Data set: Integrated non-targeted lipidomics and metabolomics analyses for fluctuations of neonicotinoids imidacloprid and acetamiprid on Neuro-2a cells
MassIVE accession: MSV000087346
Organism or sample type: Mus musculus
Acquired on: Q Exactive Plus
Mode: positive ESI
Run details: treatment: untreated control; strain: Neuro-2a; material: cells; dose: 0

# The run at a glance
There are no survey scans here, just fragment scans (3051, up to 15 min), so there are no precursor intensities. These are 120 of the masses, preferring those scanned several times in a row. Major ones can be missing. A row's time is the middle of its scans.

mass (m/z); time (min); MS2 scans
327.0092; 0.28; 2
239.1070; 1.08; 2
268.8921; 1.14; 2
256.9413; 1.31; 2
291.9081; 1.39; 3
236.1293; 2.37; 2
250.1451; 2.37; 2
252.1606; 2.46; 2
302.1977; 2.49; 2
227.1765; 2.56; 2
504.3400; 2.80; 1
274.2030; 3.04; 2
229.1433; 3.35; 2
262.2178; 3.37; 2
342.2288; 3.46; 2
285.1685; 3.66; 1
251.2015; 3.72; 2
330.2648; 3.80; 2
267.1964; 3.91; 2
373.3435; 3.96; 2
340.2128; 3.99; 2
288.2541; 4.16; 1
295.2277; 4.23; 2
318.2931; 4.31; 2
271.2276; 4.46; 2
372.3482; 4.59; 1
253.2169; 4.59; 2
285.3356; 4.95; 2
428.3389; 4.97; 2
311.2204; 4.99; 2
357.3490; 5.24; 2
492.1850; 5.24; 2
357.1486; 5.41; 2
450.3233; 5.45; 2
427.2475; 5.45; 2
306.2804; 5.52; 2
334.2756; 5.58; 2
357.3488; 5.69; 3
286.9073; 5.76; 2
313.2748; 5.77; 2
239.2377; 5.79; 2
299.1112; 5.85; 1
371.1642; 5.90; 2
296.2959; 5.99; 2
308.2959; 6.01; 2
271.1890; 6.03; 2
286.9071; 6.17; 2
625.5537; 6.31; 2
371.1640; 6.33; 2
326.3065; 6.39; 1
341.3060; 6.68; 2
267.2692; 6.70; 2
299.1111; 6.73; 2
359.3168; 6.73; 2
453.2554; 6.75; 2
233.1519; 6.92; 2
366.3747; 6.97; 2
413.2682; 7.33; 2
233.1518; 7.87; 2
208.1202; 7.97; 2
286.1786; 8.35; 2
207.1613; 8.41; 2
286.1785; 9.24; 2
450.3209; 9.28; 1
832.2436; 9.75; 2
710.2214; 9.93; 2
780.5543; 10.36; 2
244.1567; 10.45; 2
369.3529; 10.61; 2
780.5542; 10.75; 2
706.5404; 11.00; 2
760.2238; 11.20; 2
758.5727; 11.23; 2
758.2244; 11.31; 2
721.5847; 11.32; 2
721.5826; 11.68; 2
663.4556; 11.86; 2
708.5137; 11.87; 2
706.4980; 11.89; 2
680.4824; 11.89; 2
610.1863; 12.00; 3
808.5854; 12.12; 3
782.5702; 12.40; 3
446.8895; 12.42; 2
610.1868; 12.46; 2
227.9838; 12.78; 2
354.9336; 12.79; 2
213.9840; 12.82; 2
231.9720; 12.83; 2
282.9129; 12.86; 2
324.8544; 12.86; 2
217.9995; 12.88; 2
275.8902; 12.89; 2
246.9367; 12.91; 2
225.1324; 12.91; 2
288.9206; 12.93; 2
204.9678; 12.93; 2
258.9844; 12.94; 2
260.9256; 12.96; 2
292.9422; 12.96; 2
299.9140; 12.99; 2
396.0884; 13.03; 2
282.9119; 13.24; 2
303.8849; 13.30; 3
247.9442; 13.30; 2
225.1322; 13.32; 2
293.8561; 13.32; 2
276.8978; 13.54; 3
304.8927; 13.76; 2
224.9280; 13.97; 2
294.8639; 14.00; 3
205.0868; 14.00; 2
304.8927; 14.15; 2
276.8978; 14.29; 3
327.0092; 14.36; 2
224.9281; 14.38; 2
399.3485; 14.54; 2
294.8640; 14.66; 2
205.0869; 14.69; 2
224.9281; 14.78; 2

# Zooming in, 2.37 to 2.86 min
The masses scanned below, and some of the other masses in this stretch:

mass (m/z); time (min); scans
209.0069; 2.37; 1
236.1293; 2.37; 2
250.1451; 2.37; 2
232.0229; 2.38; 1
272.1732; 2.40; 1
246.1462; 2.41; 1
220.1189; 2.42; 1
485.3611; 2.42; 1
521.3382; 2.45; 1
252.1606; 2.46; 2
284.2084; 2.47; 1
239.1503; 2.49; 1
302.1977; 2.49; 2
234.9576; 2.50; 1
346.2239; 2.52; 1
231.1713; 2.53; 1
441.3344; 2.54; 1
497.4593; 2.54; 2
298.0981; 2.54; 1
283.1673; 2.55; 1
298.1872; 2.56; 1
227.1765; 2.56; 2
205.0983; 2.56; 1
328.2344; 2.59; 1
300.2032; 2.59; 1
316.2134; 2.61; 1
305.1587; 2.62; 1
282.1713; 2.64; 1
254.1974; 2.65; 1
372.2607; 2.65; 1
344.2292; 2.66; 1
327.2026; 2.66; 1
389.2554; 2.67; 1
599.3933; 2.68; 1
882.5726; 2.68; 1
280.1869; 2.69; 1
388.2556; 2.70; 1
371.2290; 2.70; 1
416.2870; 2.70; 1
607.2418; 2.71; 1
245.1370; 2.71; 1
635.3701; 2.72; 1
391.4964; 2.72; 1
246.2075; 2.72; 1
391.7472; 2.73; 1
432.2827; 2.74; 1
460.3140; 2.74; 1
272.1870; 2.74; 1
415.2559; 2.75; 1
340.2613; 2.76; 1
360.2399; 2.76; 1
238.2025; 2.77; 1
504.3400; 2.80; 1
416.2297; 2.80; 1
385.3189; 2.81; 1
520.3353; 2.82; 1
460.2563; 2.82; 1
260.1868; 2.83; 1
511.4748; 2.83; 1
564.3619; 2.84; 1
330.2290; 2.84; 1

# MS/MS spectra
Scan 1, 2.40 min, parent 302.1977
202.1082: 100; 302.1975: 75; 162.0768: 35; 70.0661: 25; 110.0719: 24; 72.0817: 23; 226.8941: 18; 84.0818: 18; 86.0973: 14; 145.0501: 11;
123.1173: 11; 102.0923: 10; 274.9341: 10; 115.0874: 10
Ion C15H28NO5+, likely [M+H]+ of C15H27NO5; structure open. A better scan would help confirm this.
Ranked candidates for C15H27NO5 [M+H]+:
  0.46 CC1(C)CC(OC(=O)CCC(=O)O)CC(C)(C)N1CCO
  0.03 CC1(C)CC(O)CC(C)(C)N1CCOC(=O)CCC(=O)O
  0.03 CCON1C(C)(C)CC(OC(=O)CCC(=O)O)CC1(C)C
  0.48 not listed
Annotated peaks:
  70.0661 = C4H8N+
  72.0817 = C4H10N+
  84.0818 = C5H10N+
  86.0973 = C5H12N+
  102.0923 = C5H12NO+
  123.1173 = C9H15+
  145.0501 = C6H9O4+
  162.0768 = C6H12NO4+
  202.1082 = C9H16NO4+
  302.1975 = C15H28NO5+ precursor

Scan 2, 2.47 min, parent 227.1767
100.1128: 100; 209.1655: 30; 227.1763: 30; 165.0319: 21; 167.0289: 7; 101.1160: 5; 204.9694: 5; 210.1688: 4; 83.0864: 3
Tentatively 1,8-diazacyclotetradecane-2,7-dione, O=C1CCCCC(=O)NCCCCCCN1 (C12H22N2O2, [M+H]+).
Ranked candidates for C12H22N2O2 [M+H]+:
  0.62 1,8-diazacyclotetradecane-2,7-dione, O=C1CCCCC(=O)NCCCCCCN1
  0.38 not listed
Annotated peaks:
  100.1128 = C6H14N+
  209.1655 = C12H21N2O+ (H2O lost)
  227.1763 = C12H23N2O2+ precursor

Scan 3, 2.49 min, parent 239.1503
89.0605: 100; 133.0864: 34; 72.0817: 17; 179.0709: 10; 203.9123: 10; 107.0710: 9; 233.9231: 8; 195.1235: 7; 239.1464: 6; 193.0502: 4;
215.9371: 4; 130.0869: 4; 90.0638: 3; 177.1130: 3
Ion C10H23O6+, likely [M+H]+ of C10H22O6; structure open.
Ranked candidates for C10H22O6 [M+H]+:
  0.44 pentaethylene glycol, OCCOCCOCCOCCOCCO
  0.07 2-[2-[1-[2-(2-hydroxyethoxy)ethoxy]ethoxy]ethoxy]ethanol, CC(OCCOCCO)OCCOCCO
  0.49 not listed
Annotated peaks:
  89.0605 = C4H9O2+
  107.0710 = C4H11O3+
  133.0864 = C6H13O3+
  195.1235 = C8H19O5+ (C2H4O lost)

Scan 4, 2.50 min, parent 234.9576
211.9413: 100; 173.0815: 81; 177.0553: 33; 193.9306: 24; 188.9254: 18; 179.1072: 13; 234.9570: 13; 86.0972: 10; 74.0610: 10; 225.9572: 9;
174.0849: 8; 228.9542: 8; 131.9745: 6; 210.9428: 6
Unassigned.

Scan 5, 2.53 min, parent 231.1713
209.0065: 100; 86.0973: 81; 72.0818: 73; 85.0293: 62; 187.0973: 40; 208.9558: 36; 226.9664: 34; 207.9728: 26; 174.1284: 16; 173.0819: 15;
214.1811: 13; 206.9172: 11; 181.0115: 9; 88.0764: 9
The ion is C11H23N2O3+. A better scan would help confirm this.

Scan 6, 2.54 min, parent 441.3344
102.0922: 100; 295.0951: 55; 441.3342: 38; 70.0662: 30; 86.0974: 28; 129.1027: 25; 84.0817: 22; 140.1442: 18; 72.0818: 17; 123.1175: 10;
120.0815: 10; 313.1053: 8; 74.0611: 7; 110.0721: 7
Fragments with one fitting formula: 140.1442 C9H18N+, 129.1027 C6H13N2O+, 123.1175 C9H15+, 120.0815 C8H10N+, 110.0721 C5H8N3+, 102.0922 C5H12NO+, 86.0974 C5H12N+, 84.0817 C5H10N+, 74.0611 C3H8NO+, 72.0818 C4H10N+.

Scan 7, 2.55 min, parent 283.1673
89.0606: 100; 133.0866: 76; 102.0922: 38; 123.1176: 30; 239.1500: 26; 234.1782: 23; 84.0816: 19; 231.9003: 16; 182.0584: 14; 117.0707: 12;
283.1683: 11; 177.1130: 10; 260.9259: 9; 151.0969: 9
Fragments with one fitting formula: 133.0866 C6H13O3+, 123.1176 C9H15+, 117.0707 C9H9+, 102.0922 C5H12NO+, 89.0606 C4H9O2+, 84.0816 C5H10N+.

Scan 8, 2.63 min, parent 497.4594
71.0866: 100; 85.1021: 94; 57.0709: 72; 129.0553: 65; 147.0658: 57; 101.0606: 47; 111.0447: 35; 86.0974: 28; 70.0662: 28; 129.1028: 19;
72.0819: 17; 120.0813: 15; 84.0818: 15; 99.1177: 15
Fragments with one fitting formula: 129.1028 C6H13N2O+, 129.0553 C6H9O3+, 120.0813 C8H10N+, 111.0447 C6H7O2+, 101.0606 C5H9O2+, 99.1177 C7H15+, 86.0974 C5H12N+, 85.1021 C6H13+, 84.0818 C5H10N+, 71.0866 C5H11+, 70.0662 C4H8N+.

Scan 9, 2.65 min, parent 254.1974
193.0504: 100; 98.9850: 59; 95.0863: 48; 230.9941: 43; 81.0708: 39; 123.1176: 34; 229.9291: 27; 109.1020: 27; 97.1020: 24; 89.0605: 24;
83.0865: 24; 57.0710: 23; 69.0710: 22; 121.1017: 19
Not annotated.

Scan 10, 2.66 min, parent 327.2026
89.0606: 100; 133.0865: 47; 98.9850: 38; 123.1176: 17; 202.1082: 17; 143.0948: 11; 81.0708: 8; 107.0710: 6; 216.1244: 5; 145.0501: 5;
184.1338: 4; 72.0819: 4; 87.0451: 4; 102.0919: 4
[M+H]+ of C14H30O8, probably heptaethylene glycol, OCCOCCOCCOCCOCCOCCOCCO.
Ranked candidates for C14H30O8 [M+H]+:
  0.89 heptaethylene glycol, OCCOCCOCCOCCOCCOCCOCCO
  0.11 not listed
Annotated peaks:
  81.0708 = C6H9+
  89.0606 = C4H9O2+ from *CCOCCO
  107.0710 = C4H11O3+ from *OCCOCCO
  123.1176 = C9H15+
  133.0865 = C6H13O3+ from *CCOCCOCCO
  145.0501 = C6H9O4+

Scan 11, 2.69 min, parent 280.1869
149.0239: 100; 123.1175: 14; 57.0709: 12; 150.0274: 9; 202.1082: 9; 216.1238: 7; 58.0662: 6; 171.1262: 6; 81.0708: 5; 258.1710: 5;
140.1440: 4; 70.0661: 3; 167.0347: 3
Fragments with one fitting formula: 81.0708 C6H9+.

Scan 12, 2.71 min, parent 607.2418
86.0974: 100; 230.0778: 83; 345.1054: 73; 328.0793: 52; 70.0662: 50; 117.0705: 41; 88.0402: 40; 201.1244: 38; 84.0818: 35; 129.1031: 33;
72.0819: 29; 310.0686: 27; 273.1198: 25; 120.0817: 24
Fragments with one fitting formula: 129.1031 C6H13N2O+, 120.0817 C8H10N+, 117.0705 C9H9+, 88.0402 C3H6NO2+, 86.0974 C5H12N+, 84.0818 C5H10N+.

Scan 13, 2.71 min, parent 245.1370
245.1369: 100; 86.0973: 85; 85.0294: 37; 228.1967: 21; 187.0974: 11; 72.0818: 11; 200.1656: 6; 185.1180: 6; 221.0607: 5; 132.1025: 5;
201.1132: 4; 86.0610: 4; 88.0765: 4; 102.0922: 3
Fragments with one fitting formula: 86.0973 C5H12N+, 72.0818 C4H10N+.

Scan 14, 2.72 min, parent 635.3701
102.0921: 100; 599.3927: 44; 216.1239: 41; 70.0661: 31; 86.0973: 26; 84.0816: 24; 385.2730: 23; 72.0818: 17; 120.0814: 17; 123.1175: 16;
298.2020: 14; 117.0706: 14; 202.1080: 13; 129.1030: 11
Fragments with one fitting formula: 129.1030 C6H13N2O+, 123.1175 C9H15+, 120.0814 C8H10N+, 117.0706 C9H9+, 102.0921 C5H12NO+, 86.0973 C5H12N+, 84.0816 C5H10N+, 72.0818 C4H10N+, 70.0661 C4H8N+.

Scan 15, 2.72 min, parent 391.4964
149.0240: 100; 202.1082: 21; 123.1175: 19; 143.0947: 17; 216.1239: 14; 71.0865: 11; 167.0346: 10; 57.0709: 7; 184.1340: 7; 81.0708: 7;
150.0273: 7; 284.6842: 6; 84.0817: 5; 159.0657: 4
Fragments with one fitting formula: 123.1175 C9H15+, 84.0817 C5H10N+, 81.0708 C6H9+, 71.0865 C5H11+.

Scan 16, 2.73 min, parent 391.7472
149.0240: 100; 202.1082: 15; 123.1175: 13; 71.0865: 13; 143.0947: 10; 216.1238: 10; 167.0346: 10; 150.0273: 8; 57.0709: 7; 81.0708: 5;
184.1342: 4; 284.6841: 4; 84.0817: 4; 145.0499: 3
Fragments with one fitting formula: 123.1175 C9H15+, 71.0865 C5H11+.

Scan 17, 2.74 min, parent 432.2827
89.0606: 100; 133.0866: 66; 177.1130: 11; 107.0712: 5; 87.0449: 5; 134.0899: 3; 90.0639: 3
[M+NH4]+ of C18H38O10, probably Nonaethylene glycol, OCCOCCOCCOCCOCCOCCOCCOCCOCCO. Class: Organooxygen compounds.
Ranked candidates for C18H38O10 [M+NH4]+:
  0.86 Nonaethylene glycol, OCCOCCOCCOCCOCCOCCOCCOCCOCCO
  0.14 not listed
Annotated peaks:
  87.0449 = C4H7O2+
  89.0606 = C4H9O2+ from *CCOCCO
  107.0712 = C4H11O3+ from *OCCOCCO
  133.0866 = C6H13O3+ from *CCOCCOCCO
  177.1130 = C8H17O4+ from *CCOCCOCCOCCO

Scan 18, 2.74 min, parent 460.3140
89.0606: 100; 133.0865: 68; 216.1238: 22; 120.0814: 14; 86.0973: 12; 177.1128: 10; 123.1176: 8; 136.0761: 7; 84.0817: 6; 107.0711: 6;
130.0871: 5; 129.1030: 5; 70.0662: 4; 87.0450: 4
Best ion formula, uncertain: C20H46NO10+.
Annotated peaks:
  87.0450 = C4H7O2+
  89.0606 = C4H9O2+
  107.0711 = C4H11O3+
  123.1176 = C9H15+
  133.0865 = C6H13O3+
  177.1128 = C8H17O4+
  216.1238 = C10H18NO4+

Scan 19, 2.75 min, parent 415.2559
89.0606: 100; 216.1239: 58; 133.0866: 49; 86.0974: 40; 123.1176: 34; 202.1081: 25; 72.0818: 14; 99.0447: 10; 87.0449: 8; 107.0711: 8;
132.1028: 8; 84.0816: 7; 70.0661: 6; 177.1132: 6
Appears at about the same time as scan 17, and together they fit one molecule, C18H38O10, as [M+NH4]+ there and [M+H]+ here. From this scan alone: Fragments with one fitting formula: 133.0866 C6H13O3+, 132.1028 C6H14NO2+, 123.1176 C9H15+, 107.0711 C4H11O3+, 99.0447 C5H7O2+, 89.0606 C4H9O2+, 87.0449 C4H7O2+, 86.0974 C5H12N+, 84.0816 C5H10N+, 70.0661 C4H8N+. Tentative formulas, best first: C19H35N4O6+ 0.17.

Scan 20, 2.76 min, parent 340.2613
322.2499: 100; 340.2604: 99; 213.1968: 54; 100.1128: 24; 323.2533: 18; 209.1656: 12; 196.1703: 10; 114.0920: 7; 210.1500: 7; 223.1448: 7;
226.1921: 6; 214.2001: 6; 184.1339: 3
Ion C18H34N3O3+, likely [M+H]+ of C18H33N3O3; structure open.
Ranked candidates for C18H33N3O3 [M+H]+:
  0.17 O=C1CCCCCNC(=O)CCCCC(=O)NCCCCCCN1 (in silico)
  0.12 O=C1CCCCCNC(=O)CCCCCNC(=O)CCCCCN1
  0.71 not listed
Annotated peaks:
  100.1128 = C6H14N+
  114.0920 = C6H12NO+
  196.1703 = C12H22NO+
  209.1656 = C12H21N2O+
  210.1500 = C12H20NO2+
  213.1968 = C12H25N2O+
  223.1448 = C12H19N2O2+
  226.1921 = C12H24N3O+
  322.2499 = C18H32N3O2+ (H2O lost)
  340.2604 = C18H34N3O3+ precursor

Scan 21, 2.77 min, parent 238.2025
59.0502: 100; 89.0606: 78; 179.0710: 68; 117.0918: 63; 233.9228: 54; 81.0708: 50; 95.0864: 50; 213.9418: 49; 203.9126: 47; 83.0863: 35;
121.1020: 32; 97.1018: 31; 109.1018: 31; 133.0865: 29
Unassigned.

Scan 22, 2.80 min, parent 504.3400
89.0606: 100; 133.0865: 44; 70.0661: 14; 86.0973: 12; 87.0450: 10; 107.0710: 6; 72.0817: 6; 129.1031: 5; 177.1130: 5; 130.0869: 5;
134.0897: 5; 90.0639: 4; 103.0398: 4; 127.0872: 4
Best ion formula, uncertain: C22H50NO11+.
Annotated peaks:
  87.0450 = C4H7O2+
  89.0606 = C4H9O2+
  107.0710 = C4H11O3+
  133.0865 = C6H13O3+
  177.1130 = C8H17O4+

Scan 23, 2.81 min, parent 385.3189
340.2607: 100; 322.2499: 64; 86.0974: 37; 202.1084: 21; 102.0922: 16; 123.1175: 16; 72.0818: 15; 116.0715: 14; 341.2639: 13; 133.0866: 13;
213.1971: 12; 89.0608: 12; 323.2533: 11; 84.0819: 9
Losses from the precursor: C2H7N to 340.2607. Fragments with one fitting formula: 133.0866 C6H13O3+, 123.1175 C9H15+, 116.0715 C5H10NO2+, 102.0922 C5H12NO+, 89.0608 C4H9O2+, 86.0974 C5H12N+, 84.0819 C5H10N+, 72.0818 C4H10N+.

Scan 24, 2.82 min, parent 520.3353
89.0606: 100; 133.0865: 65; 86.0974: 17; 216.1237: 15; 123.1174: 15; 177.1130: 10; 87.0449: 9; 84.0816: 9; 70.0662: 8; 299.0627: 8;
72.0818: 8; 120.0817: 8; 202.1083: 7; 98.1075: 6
[M+NH4]+ of C22H46O12, probably undecaethylene glycol, OCCOCCOCCOCCOCCOCCOCCOCCOCCOCCOCCO.
Ranked candidates for C22H46O12 [M+NH4]+:
  0.78 undecaethylene glycol, OCCOCCOCCOCCOCCOCCOCCOCCOCCOCCOCCO
  0.22 not listed
Annotated peaks:
  87.0449 = C4H7O2+
  89.0606 = C4H9O2+ from *CCOCCO
  123.1174 = C9H15+
  133.0865 = C6H13O3+ from *CCOCCOCCO
  177.1130 = C8H17O4+ from *CCOCCOCCOCCO
  202.1083 = C9H16NO4+
  216.1237 = C10H18NO4+

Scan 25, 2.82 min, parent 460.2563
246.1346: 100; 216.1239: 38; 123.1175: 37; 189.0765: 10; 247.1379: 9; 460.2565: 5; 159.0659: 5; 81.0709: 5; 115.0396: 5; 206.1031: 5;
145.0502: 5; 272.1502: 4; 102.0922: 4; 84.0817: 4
Ion C22H38NO9+, likely [M+H]+ of C22H37NO9; structure open.
Ranked candidates for C22H37NO9 [M+H]+:
  0.20 COC(=O)CCC(=O)OC1CC(C)(C)N(CCOC(=O)CCC(=O)OCCO)C(C)(C)C1 (in silico)
  0.80 not listed
Annotated peaks:
  81.0709 = C6H9+
  84.0817 = C5H10N+
  102.0922 = C5H12NO+
  115.0396 = C5H7O3+
  123.1175 = C9H15+
  145.0502 = C6H9O4+
  159.0659 = C7H11O4+
  189.0765 = C8H13O5+
  206.1031 = C8H16NO5+
  216.1239 = C10H18NO4+
  246.1346 = C11H20NO5+
  272.1502 = C13H22NO5+
  460.2565 = C22H38NO9+ precursor

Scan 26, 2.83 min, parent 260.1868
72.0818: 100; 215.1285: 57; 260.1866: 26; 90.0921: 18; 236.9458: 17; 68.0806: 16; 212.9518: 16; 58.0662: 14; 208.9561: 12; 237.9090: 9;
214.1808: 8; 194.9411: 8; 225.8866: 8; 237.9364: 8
Best ion formula, uncertain: C13H26NO4+.
Annotated peaks:
  58.0662 = C3H8N+
  72.0818 = C4H10N+
  90.0921 = C4H12NO+
  214.1808 = C12H24NO2+ (CH2O2 lost)
  215.1285 = C11H19O4+ (C2H7N lost)
  260.1866 = C13H26NO4+ precursor

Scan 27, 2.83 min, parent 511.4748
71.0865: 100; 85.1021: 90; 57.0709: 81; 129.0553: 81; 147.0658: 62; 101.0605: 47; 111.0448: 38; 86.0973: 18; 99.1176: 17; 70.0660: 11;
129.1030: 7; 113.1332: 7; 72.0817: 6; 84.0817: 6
Fragments with one fitting formula: 129.1030 C6H13N2O+, 129.0553 C6H9O3+, 113.1332 C8H17+, 111.0448 C6H7O2+, 101.0605 C5H9O2+, 99.1176 C7H15+, 86.0973 C5H12N+, 85.1021 C6H13+, 84.0817 C5H10N+, 72.0817 C4H10N+, 71.0865 C5H11+, 70.0660 C4H8N+.

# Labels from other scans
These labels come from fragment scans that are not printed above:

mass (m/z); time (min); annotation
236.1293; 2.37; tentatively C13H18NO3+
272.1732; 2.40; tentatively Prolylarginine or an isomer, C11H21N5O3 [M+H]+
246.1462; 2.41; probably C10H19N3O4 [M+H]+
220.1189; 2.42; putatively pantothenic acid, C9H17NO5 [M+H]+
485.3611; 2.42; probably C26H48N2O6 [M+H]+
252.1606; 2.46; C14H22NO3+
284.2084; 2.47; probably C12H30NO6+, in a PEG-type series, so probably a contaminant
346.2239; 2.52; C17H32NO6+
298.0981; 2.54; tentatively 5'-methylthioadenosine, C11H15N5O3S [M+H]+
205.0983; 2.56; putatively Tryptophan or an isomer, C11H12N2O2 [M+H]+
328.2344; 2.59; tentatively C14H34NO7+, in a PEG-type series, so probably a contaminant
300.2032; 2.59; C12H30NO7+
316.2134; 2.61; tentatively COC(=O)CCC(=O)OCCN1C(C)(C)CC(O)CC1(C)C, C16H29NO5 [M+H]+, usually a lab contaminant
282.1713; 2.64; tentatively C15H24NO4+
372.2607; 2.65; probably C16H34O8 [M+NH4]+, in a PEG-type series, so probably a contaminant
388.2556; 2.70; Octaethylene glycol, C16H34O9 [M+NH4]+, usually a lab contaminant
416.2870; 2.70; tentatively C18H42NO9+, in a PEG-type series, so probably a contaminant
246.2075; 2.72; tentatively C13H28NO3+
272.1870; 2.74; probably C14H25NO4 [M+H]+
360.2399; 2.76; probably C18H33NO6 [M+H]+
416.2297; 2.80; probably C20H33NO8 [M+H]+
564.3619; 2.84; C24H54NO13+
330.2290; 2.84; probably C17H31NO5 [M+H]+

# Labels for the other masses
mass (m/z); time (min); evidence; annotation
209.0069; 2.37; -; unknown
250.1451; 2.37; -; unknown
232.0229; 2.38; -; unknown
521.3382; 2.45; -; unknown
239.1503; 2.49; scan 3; probably C10H22O6 [M+H]+
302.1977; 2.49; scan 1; probably C15H27NO5 [M+H]+
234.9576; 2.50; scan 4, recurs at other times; unknown (perhaps background, or a peak's tail)
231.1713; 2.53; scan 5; probably C11H23N2O3+
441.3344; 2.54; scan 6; unknown
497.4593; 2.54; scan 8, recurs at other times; unknown (perhaps background, or a peak's tail)
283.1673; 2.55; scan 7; unknown
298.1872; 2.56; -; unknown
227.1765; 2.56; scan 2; tentatively 1,8-diazacyclotetradecane-2,7-dione, C12H22N2O2 [M+H]+, usually a lab contaminant
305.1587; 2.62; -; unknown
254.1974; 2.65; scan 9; unknown
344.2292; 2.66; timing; probably [M+NH4]+ of the molecule that gives 327.2026 (likely heptaethylene glycol), usually a lab contaminant
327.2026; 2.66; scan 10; likely heptaethylene glycol, C14H30O8 [M+H]+, usually a lab contaminant
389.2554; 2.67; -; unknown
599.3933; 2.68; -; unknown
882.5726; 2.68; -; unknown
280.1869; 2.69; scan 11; unknown
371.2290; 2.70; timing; probably [M+H]+ of the molecule that gives 388.2556 (Octaethylene glycol), usually a lab contaminant
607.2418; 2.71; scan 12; unknown
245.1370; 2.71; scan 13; unknown
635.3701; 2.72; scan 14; unknown
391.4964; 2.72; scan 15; unknown
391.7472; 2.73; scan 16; unknown
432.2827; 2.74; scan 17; likely Nonaethylene glycol, C18H38O10 [M+NH4]+, usually a lab contaminant
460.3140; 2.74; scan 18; tentatively C20H46NO10+, in a PEG-type series, so probably a contaminant
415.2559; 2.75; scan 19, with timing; probably [M+H]+ of the molecule that gives 432.2827 (likely Nonaethylene glycol), usually a lab contaminant
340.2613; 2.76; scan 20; probably C18H33N3O3 [M+H]+
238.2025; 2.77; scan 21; unknown
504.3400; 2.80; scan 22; tentatively C22H50NO11+, in a PEG-type series, so probably a contaminant
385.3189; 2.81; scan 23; unknown
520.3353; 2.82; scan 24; likely undecaethylene glycol, C22H46O12 [M+NH4]+, usually a lab contaminant
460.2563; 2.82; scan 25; probably C22H37NO9 [M+H]+
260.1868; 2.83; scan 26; tentatively C13H26NO4+
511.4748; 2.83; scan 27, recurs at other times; unknown (perhaps background, or a peak's tail)

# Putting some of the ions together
- At 2.66 min, 2 masses probably come from one molecule, likely heptaethylene glycol (C14H30O8), usually a lab contaminant: 327.2026 [M+H]+ and 344.2292 [M+NH4]+.
- At 2.70 min, 2 masses probably come from one molecule, Octaethylene glycol (C16H34O9), usually a lab contaminant: 388.2556 [M+NH4]+ and 371.2290 [M+H]+.
- At 2.74 min, 2 masses probably come from one molecule, likely Nonaethylene glycol (C18H38O10), usually a lab contaminant: 432.2827 [M+NH4]+ and 415.2559 [M+H]+.